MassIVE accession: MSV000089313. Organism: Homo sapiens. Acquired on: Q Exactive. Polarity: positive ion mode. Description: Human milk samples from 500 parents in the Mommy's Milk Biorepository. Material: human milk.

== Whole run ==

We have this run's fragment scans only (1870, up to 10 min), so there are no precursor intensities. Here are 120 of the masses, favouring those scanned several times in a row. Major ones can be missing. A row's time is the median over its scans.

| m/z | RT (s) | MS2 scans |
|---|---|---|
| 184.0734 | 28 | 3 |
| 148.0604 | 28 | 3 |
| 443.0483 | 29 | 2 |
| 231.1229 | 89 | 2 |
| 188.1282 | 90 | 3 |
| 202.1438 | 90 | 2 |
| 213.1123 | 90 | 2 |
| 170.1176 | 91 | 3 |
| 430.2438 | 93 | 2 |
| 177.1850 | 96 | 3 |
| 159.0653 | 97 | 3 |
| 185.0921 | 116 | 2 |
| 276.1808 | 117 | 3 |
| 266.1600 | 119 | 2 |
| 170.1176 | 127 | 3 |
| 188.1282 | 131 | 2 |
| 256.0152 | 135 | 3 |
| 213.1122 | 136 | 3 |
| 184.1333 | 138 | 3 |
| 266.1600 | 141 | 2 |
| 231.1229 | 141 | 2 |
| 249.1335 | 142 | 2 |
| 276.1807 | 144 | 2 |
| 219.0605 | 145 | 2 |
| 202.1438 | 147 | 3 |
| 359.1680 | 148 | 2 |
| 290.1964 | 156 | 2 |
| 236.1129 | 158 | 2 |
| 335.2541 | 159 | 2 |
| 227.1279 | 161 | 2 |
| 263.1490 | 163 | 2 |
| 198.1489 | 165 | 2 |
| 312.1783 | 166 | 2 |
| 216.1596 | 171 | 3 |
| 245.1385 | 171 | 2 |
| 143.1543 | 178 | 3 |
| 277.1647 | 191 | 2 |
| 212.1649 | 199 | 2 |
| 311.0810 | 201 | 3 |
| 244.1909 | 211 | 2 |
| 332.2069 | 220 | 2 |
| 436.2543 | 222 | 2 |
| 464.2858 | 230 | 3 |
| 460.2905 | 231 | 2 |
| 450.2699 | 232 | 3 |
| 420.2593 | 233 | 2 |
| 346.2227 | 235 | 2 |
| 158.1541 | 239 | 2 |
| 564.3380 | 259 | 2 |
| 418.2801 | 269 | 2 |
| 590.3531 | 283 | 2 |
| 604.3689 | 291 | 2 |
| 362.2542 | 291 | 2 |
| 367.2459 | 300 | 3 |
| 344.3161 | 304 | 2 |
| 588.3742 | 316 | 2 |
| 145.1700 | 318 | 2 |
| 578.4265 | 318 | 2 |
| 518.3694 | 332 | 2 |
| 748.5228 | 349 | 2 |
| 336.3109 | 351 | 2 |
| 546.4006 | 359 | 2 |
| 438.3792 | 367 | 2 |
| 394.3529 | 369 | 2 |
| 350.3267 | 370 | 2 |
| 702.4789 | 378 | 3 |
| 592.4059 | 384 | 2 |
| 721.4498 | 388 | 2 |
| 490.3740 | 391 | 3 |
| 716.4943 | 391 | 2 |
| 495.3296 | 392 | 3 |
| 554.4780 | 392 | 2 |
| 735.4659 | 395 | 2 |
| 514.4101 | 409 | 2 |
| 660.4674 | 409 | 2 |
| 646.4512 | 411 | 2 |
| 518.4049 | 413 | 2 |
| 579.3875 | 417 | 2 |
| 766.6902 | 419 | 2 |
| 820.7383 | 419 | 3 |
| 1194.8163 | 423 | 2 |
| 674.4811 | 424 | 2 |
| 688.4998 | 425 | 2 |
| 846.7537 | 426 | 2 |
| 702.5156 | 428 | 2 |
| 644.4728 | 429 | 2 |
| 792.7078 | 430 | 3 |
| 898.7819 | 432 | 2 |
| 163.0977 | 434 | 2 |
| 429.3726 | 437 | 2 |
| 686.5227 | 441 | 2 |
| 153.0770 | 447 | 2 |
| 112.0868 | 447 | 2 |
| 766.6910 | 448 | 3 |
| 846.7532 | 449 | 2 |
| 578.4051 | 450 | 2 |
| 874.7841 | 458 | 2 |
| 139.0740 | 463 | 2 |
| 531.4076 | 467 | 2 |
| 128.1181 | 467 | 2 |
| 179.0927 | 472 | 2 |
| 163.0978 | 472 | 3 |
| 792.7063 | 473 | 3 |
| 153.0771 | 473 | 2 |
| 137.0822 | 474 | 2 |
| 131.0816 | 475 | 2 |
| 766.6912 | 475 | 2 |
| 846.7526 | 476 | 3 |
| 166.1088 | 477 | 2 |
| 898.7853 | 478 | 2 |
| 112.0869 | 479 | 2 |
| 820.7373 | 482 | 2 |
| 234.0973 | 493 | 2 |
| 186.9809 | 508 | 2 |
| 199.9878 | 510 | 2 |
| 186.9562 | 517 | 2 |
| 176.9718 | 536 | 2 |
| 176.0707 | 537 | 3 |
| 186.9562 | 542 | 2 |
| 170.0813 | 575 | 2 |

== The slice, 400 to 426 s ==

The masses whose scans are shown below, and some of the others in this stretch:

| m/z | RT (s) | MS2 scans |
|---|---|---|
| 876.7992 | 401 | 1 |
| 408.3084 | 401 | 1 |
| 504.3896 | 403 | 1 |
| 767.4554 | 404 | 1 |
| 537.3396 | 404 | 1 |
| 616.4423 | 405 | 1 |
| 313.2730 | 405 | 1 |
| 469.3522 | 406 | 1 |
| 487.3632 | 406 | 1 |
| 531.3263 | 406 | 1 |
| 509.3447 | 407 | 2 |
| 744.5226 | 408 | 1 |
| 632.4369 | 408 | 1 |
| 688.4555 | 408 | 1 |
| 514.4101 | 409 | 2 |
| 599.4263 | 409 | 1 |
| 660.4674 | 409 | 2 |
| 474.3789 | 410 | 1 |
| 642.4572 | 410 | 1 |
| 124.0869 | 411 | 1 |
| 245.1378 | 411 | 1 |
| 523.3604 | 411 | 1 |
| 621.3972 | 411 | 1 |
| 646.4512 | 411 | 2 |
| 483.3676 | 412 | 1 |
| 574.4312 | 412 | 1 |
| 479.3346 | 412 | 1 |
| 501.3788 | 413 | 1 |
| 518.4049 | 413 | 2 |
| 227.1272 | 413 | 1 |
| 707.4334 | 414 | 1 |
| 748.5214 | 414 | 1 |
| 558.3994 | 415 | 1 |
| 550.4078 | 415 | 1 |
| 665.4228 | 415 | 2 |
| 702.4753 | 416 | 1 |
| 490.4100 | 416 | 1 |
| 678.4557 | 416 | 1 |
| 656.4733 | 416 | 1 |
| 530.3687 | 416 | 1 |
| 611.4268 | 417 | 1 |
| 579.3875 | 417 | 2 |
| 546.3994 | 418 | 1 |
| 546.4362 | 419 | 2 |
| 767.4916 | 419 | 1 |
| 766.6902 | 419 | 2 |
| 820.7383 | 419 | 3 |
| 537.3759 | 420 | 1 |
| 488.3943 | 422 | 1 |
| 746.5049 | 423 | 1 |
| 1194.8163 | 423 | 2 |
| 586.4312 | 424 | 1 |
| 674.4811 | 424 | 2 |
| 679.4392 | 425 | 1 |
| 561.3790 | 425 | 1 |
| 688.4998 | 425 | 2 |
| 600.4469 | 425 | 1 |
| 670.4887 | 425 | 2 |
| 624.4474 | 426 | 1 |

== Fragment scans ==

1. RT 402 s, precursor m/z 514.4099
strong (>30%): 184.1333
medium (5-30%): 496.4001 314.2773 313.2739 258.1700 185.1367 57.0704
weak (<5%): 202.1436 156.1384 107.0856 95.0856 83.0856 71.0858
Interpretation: Composition C29H56NO6+; not identified further. (p = 0.98). Likely class: Glycerolipids.
Assigned peaks:
496.4001 = C29H54NO5+ (H2O lost)
313.2739 = C19H37O3+
258.1700 = C13H24NO4+
202.1436 = C10H20NO3+
184.1333 = C10H18NO2+
107.0856 = C8H11+
95.0856 = C7H11+
57.0704 = C4H9+

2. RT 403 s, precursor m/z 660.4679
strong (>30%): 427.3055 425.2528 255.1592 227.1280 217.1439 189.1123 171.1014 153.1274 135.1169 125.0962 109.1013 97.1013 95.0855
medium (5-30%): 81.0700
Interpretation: Ion formula probably C35H66NO10+. (p = 0.53).
Assigned peaks:
427.3055 = C24H43O6+
255.1592 = C14H23O4+
227.1280 = C12H19O4+
217.1439 = C11H21O4+
189.1123 = C9H17O4+
171.1014 = C9H15O3+
153.1274 = C10H17O+
135.1169 = C10H15+
125.0962 = C8H13O+
109.1013 = C8H13+
97.1013 = C7H13+
95.0855 = C7H11+
81.0700 = C6H9+

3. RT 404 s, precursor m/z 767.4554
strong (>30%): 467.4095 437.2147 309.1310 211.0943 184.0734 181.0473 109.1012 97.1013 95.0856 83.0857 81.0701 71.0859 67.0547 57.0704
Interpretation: By mass alone: 109.1012 C8H13+, 97.1013 C7H13+, 95.0856 C7H11+, 83.0857 C6H11+, 81.0701 C6H9+, 71.0859 C5H11+, 67.0547 C5H7+, 57.0704 C4H9+. Formula: undetermined. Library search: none.

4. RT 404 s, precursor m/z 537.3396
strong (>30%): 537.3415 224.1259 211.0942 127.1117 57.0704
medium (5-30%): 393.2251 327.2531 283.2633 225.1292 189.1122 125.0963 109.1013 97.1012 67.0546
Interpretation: Ion formula probably C28H50NaO8+.
Assigned peaks:
537.3415 = C28H50NaO8+ (precursor)
393.2251 = C20H34NaO6+ (C8H16O2 lost)
327.2531 = C19H35O4+
283.2633 = C18H35O2+
211.0942 = C9H16NaO4+
189.1122 = C9H17O4+
127.1117 = C8H15O+
125.0963 = C8H13O+
109.1013 = C8H13+
97.1012 = C7H13+
67.0546 = C5H7+
57.0704 = C4H9+

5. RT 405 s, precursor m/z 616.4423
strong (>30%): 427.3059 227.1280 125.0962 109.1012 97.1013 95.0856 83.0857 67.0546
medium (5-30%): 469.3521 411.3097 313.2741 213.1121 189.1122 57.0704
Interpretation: Tentative formulas, best first: C33H62NO9+, score 0.70. If right, neutral C33H58O9, [M+NH4]+. If C33H62NO9+: fragments: 469.3521 C27H49O6+, 427.3059 C24H43O6+, 411.3097 C24H43O5+, 313.2741 C19H37O3+, 227.1280 C12H19O4+, 213.1121 C11H17O4+, 189.1122 C9H17O4+, 125.0962 C8H13O+, 109.1012 C8H13+, 97.1013 C7H13+, 95.0856 C7H11+, 83.0857 C6H11+, 67.0546 C5H7+, 57.0704 C4H9+. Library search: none.

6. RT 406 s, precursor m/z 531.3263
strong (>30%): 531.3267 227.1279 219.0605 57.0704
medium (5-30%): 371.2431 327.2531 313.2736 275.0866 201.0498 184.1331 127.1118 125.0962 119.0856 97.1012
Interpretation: By mass alone: 127.1118 C8H15O+, 125.0962 C8H13O+, 119.0856 C9H11+, 97.1012 C7H13+, 57.0704 C4H9+. Formula: undetermined. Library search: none.

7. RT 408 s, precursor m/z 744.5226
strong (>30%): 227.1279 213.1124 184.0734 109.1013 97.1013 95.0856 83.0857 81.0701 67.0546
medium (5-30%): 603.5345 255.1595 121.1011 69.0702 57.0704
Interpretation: By mass alone: 121.1011 C9H13+, 109.1013 C8H13+, 97.1013 C7H13+, 95.0856 C7H11+, 83.0857 C6H11+, 81.0701 C6H9+, 69.0702 C5H9+, 67.0546 C5H7+, 57.0704 C4H9+. Formula: undetermined. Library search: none.

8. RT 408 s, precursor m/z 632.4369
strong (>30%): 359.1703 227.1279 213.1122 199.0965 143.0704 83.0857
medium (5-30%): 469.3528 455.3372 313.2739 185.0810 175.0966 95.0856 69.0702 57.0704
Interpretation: Ion formula probably C33H62NO10+. (p = 0.56).
Assigned peaks:
469.3528 = C27H49O6+ (C6H13NO4 lost)
455.3372 = C26H47O6+ (C7H15NO4 lost)
359.1703 = C17H27O8+
313.2739 = C19H37O3+
227.1279 = C12H19O4+
213.1122 = C11H17O4+
199.0965 = C10H15O4+
185.0810 = C9H13O4+
175.0966 = C8H15O4+
143.0704 = C7H11O3+
95.0856 = C7H11+
83.0857 = C6H11+
69.0702 = C5H9+
57.0704 = C4H9+

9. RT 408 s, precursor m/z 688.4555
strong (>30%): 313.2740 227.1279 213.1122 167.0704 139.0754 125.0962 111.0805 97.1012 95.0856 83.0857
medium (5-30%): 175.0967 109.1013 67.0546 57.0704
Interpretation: By mass alone: 167.0704 C9H11O3+, 125.0962 C8H13O+, 111.0805 C7H11O+, 109.1013 C8H13+, 97.1012 C7H13+, 95.0856 C7H11+, 83.0857 C6H11+, 67.0546 C5H7+, 57.0704 C4H9+. Formula: undetermined. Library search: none.

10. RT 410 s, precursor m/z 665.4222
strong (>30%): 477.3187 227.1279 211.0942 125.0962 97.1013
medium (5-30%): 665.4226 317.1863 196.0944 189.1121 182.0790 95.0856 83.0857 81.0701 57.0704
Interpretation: Ion formula probably C35H62NaO10+.
Assigned peaks:
665.4226 = C35H62NaO10+ (precursor)
477.3187 = C26H46NaO6+ (C9H16O4 lost)
227.1279 = C12H19O4+
211.0942 = C9H16NaO4+
189.1121 = C9H17O4+
125.0962 = C8H13O+
97.1013 = C7H13+
95.0856 = C7H11+
83.0857 = C6H11+
81.0701 = C6H9+
57.0704 = C4H9+

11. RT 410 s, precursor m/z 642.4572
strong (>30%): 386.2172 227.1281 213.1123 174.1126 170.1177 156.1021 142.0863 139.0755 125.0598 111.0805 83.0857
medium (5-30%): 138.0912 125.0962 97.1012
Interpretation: Likely formula C35H63NO9 ([M+H]+, ion C35H64NO9+). (p = 0.84).
Assigned peaks:
386.2172 = C19H32NO7+
227.1281 = C12H19O4+
213.1123 = C11H17O4+
174.1126 = C8H16NO3+
170.1177 = C9H16NO2+
156.1021 = C8H14NO2+
142.0863 = C7H12NO2+
139.0755 = C8H11O2+
138.0912 = C8H12NO+
125.0962 = C8H13O+
125.0598 = C7H9O2+
111.0805 = C7H11O+
97.1012 = C7H13+
83.0857 = C6H11+

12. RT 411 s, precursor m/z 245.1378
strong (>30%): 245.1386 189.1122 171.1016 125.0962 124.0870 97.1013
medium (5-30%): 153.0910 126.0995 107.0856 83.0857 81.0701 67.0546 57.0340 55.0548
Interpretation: Composition C12H21O5+; not identified further. (p = 1.00).
Assigned peaks:
245.1386 = C12H21O5+ (precursor)
189.1122 = C9H17O4+ (C3H4O lost)
171.1016 = C9H15O3+ (C3H6O2 lost)
153.0910 = C9H13O2+ (C3H8O3 lost)
125.0962 = C8H13O+ (C4H8O4 lost)
107.0856 = C8H11+ (C4H10O5 lost)
97.1013 = C7H13+ (C5H8O5 lost)
83.0857 = C6H11+ (C6H10O5 lost)
81.0701 = C6H9+ (C6H12O5 lost)
67.0546 = C5H7+ (C7H14O5 lost)
57.0340 = C3H5O+ (C9H16O4 lost)
55.0548 = C4H7+ (C8H14O5 lost)

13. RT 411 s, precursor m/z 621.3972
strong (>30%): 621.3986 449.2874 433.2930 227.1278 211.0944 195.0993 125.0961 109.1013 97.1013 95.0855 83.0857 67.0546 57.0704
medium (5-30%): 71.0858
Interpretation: By mass alone: 125.0961 C8H13O+, 109.1013 C8H13+, 97.1013 C7H13+, 95.0855 C7H11+, 83.0857 C6H11+, 71.0858 C5H11+, 67.0546 C5H7+, 57.0704 C4H9+. Tentative formulas, best first: C33H58NaO9+, score 0.12. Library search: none.

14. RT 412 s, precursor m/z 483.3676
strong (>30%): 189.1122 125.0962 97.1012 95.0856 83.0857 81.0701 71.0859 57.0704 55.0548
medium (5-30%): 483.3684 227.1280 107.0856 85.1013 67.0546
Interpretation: Tentative formulas, best first: C28H51O6+, score 0.86. If right, neutral C28H50O6, [M+H]+. If C28H51O6+: fragments: 227.1280 C12H19O4+, 189.1122 C9H17O4+, 125.0962 C8H13O+, 107.0856 C8H11+, 97.1012 C7H13+, 95.0856 C7H11+, 85.1013 C6H13+, 83.0857 C6H11+, 81.0701 C6H9+, 71.0859 C5H11+, 67.0546 C5H7+, 57.0704 C4H9+, 55.0548 C4H7+. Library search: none.

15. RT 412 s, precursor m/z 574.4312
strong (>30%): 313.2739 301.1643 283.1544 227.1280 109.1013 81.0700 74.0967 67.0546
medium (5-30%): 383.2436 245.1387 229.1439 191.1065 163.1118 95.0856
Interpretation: Composition C31H60NO8+; not identified further. (p = 1.00).
Assigned peaks:
313.2739 = C19H37O3+
301.1643 = C15H25O6+
283.1544 = C15H23O5+
245.1387 = C12H21O5+
229.1439 = C12H21O4+
227.1280 = C12H19O4+
191.1065 = C12H15O2+
163.1118 = C11H15O+
109.1013 = C8H13+
95.0856 = C7H11+
81.0700 = C6H9+
67.0546 = C5H7+

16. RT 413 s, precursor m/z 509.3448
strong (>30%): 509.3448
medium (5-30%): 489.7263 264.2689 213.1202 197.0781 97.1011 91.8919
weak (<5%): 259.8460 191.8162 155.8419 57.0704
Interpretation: Ion formula probably C27H50NaO7+. This scan alone may not settle the call.

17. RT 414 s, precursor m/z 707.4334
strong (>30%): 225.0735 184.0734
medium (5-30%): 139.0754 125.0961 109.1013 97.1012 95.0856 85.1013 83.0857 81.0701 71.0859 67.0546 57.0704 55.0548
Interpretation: By mass alone: 125.0961 C8H13O+, 109.1013 C8H13+, 97.1012 C7H13+, 95.0856 C7H11+, 85.1013 C6H13+, 83.0857 C6H11+, 81.0701 C6H9+, 71.0859 C5H11+, 67.0546 C5H7+, 57.0704 C4H9+, 55.0548 C4H7+. Formula: undetermined. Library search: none.

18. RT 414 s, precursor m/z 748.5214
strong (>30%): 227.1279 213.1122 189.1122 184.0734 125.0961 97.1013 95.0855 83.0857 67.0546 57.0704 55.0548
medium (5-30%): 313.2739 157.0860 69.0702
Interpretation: By mass alone: 157.0860 C8H13O3+, 125.0961 C8H13O+, 97.1013 C7H13+, 95.0855 C7H11+, 83.0857 C6H11+, 69.0702 C5H9+, 67.0546 C5H7+, 57.0704 C4H9+, 55.0548 C4H7+. Formula: undetermined. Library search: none.

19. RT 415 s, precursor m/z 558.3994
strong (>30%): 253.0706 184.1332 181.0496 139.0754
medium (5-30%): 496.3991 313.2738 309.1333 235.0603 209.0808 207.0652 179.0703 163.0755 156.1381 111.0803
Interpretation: By mass alone: 156.1381 C9H18NO+, 111.0803 C7H11O+. Formula: undetermined. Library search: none.

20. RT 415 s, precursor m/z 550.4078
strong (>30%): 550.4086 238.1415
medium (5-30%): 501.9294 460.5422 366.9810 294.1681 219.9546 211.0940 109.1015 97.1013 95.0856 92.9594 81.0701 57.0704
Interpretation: Ion formula probably C30H57NNaO6+. (p = 0.73).
Assigned peaks:
550.4086 = C30H57NNaO6+ (precursor)
294.1681 = C14H25NNaO4+
238.1415 = C11H21NNaO3+
211.0940 = C9H16NaO4+
109.1015 = C8H13+
97.1013 = C7H13+
95.0856 = C7H11+
81.0701 = C6H9+
57.0704 = C4H9+

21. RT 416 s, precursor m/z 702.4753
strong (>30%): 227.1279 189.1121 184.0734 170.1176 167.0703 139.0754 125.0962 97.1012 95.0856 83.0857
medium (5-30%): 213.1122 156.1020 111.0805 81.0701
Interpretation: By mass alone: 170.1176 C9H16NO2+, 156.1020 C8H14NO2+, 125.0962 C8H13O+, 111.0805 C7H11O+, 97.1012 C7H13+, 95.0856 C7H11+, 83.0857 C6H11+, 81.0701 C6H9+. Tentative formulas, best first: C44H64NO6+, score 0.09. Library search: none.

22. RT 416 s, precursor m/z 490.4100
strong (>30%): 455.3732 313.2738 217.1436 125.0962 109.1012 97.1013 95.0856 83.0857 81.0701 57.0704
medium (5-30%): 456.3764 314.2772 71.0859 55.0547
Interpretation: Ion formula probably C27H56NO6+.
Assigned peaks:
455.3732 = C27H51O5+ (H2O + NH3 lost)
313.2738 = C19H37O3+ (C8H19NO3 lost)
217.1436 = C11H21O4+
125.0962 = C8H13O+
109.1012 = C8H13+
97.1013 = C7H13+
95.0856 = C7H11+
83.0857 = C6H11+
81.0701 = C6H9+
71.0859 = C5H11+
57.0704 = C4H9+
55.0547 = C4H7+

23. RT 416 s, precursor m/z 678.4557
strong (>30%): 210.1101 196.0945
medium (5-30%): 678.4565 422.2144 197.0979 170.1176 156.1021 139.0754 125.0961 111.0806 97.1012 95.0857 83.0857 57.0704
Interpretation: Likely formula C36H65NO9 ([M+Na]+, ion C36H65NNaO9+). (p = 0.87). Likely class: Glycerolipids. Another ion of the same compound would help confirm this.
Assigned peaks:
678.4565 = C36H65NNaO9+ (precursor)
422.2144 = C20H33NNaO7+
210.1101 = C9H17NNaO3+
196.0945 = C8H15NNaO3+
170.1176 = C9H16NO2+
156.1021 = C8H14NO2+
139.0754 = C8H11O2+
125.0961 = C8H13O+
111.0806 = C7H11O+
97.1012 = C7H13+
95.0857 = C7H11+
83.0857 = C6H11+
57.0704 = C4H9+

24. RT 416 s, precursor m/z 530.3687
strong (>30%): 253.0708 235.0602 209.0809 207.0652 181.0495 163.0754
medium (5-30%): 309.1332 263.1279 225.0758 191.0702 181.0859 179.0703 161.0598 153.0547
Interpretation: Likely formula C28H48O8 ([M+NH4]+, ion C28H52NO8+). (p = 0.87).
Assigned peaks:
263.1279 = C15H19O4+
253.0708 = C12H13O6+
235.0602 = C12H11O5+
225.0758 = C11H13O5+
209.0809 = C11H13O4+
207.0652 = C11H11O4+
191.0702 = C11H11O3+
181.0859 = C10H13O3+
181.0495 = C9H9O4+
179.0703 = C10H11O3+
163.0754 = C10H11O2+
161.0598 = C10H9O2+
153.0547 = C8H9O3+

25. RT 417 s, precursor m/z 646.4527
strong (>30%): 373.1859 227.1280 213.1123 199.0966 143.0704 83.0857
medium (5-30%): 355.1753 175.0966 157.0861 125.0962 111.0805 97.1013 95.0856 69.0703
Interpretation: Ion formula probably C34H64NO10+.
Assigned peaks:
373.1859 = C18H29O8+
355.1753 = C18H27O7+
227.1280 = C12H19O4+
213.1123 = C11H17O4+
199.0966 = C10H15O4+
175.0966 = C8H15O4+
157.0861 = C8H13O3+
143.0704 = C7H11O3+
125.0962 = C8H13O+
111.0805 = C7H11O+
97.1013 = C7H13+
95.0856 = C7H11+
83.0857 = C6H11+
69.0703 = C5H9+

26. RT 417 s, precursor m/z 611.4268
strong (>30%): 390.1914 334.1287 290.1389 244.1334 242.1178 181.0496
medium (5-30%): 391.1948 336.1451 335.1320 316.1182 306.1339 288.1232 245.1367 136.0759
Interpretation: By mass alone: 136.0759 C8H10NO+. Formula: undetermined. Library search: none.

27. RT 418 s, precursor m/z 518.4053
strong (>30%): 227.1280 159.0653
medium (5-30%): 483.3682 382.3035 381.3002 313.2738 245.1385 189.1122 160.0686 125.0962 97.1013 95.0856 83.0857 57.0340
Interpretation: Likely formula C28H52O7 ([M+NH4]+, ion C28H56NO7+). (p = 0.96).
Assigned peaks:
483.3682 = C28H51O6+ (H2O + NH3 lost)
313.2738 = C19H37O3+
245.1385 = C12H21O5+
227.1280 = C12H19O4+
189.1122 = C9H17O4+
159.0653 = C7H11O4+
125.0962 = C8H13O+
97.1013 = C7H13+
95.0856 = C7H11+
83.0857 = C6H11+
57.0340 = C3H5O+

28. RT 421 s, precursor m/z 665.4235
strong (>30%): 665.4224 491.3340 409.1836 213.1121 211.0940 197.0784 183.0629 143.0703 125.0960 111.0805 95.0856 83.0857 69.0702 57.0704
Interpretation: Ion formula probably C35H62NaO10+.
Assigned peaks:
665.4224 = C35H62NaO10+ (precursor)
491.3340 = C27H48NaO6+ (C8H14O4 lost)
409.1836 = C19H30NaO8+
213.1121 = C11H17O4+
211.0940 = C9H16NaO4+
197.0784 = C8H14NaO4+
183.0629 = C7H12NaO4+
143.0703 = C7H11O3+
125.0960 = C8H13O+
111.0805 = C7H11O+
95.0856 = C7H11+
83.0857 = C6H11+
69.0702 = C5H9+
57.0704 = C4H9+

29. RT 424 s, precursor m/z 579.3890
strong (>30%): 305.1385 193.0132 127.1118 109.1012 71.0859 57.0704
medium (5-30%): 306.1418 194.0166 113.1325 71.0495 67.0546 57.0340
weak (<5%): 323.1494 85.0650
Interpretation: Likely formula C33H54O8 ([M+H]+, ion C33H55O8+). (p = 0.95).
Assigned peaks:
323.1494 = C17H23O6+
305.1385 = C17H21O5+
193.0132 = C9H5O5+
127.1118 = C8H15O+
113.1325 = C8H17+
109.1012 = C8H13+
85.0650 = C5H9O+
71.0859 = C5H11+
71.0495 = C4H7O+
67.0546 = C5H7+
57.0704 = C4H9+
57.0340 = C3H5O+

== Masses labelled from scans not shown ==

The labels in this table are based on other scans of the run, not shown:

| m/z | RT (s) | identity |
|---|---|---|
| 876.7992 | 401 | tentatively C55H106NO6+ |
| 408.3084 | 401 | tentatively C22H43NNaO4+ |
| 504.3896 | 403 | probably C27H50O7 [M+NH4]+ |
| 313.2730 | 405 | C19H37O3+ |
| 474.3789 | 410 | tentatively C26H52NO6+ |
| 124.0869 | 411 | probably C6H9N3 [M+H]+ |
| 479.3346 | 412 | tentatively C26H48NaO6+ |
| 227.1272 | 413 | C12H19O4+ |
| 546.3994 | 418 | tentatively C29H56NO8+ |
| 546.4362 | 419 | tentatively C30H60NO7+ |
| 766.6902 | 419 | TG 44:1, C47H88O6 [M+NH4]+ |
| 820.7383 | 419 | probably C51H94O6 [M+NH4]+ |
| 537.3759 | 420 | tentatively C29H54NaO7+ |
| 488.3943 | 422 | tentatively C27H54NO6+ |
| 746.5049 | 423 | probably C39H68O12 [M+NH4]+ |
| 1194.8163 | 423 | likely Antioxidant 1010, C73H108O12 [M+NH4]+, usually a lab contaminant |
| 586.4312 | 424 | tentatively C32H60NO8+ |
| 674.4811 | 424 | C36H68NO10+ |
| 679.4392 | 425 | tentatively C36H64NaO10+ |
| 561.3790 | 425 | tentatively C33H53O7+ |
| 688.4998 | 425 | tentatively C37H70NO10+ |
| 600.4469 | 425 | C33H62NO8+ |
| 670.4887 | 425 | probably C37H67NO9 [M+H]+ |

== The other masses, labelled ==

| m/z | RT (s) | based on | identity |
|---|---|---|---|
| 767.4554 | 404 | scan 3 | unknown |
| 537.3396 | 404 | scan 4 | tentatively C28H50NaO8+ |
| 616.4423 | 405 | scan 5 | unknown |
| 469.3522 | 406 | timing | probably [M+H-H2O]+ of the molecule that gives 504.3896 (C27H50O7) |
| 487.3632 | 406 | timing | probably [M+H]+ of the molecule that gives 504.3896 (C27H50O7) |
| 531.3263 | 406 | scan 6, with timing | probably [M+2Na-H]+ of the molecule that gives 504.3896 (C27H50O7) |
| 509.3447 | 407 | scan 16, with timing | probably [M+Na]+ of the molecule that gives 504.3896 (C27H50O7) |
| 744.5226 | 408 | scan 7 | unknown |
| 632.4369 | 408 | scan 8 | tentatively C33H62NO10+ |
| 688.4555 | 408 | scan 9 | unknown |
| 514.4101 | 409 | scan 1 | C29H56NO6+ |
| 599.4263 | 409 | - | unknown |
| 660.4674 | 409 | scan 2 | tentatively C35H66NO10+ |
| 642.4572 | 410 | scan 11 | probably C35H63NO9 [M+H]+ |
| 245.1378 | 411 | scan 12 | C12H21O5+ |
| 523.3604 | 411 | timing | probably [M+Na]+ of the molecule that gives 518.4049 (C28H52O7) |
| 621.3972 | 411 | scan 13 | unknown |
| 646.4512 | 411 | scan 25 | tentatively C34H64NO10+ |
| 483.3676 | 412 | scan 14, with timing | probably [M+H-H2O]+ of the molecule that gives 518.4049 (C28H52O7) |
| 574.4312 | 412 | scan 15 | C31H60NO8+ |
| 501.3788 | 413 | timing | probably [M+H]+ of the molecule that gives 518.4049 (C28H52O7) |
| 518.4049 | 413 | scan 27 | probably C28H52O7 [M+NH4]+ |
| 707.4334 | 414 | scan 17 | unknown |
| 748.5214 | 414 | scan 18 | unknown |
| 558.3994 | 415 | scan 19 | unknown |
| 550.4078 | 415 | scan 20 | tentatively C30H57NNaO6+ |
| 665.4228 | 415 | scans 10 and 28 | tentatively C35H62NaO10+ |
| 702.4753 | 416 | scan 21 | unknown |
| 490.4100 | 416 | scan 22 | tentatively C27H56NO6+ |
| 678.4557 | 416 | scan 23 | probably C36H65NO9 [M+Na]+ |
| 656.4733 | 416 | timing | probably [M+H]+ of the molecule that gives 678.4557 (C36H65NO9) |
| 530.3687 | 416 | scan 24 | probably C28H48O8 [M+NH4]+ |
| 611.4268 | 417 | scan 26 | unknown |
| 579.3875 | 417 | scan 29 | probably C33H54O8 [M+H]+ |
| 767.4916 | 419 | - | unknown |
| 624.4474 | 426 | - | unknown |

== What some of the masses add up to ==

- At 403 s, 5 masses probably come from one molecule, C27H50O7: 504.3896 [M+NH4]+, 487.3632 [M+H]+, 509.3447 [M+Na]+, 469.3522 [M+H-H2O]+ and 531.3263 [M+2Na-H]+.
- At 413 s, 4 masses probably come from one molecule, C28H52O7: 518.4049 [M+NH4]+, 501.3788 [M+H]+, 523.3604 [M+Na]+ and 483.3676 [M+H-H2O]+.
- At 416 s, 2 masses probably come from one molecule, C36H65NO9: 678.4557 [M+Na]+ and 656.4733 [M+H]+.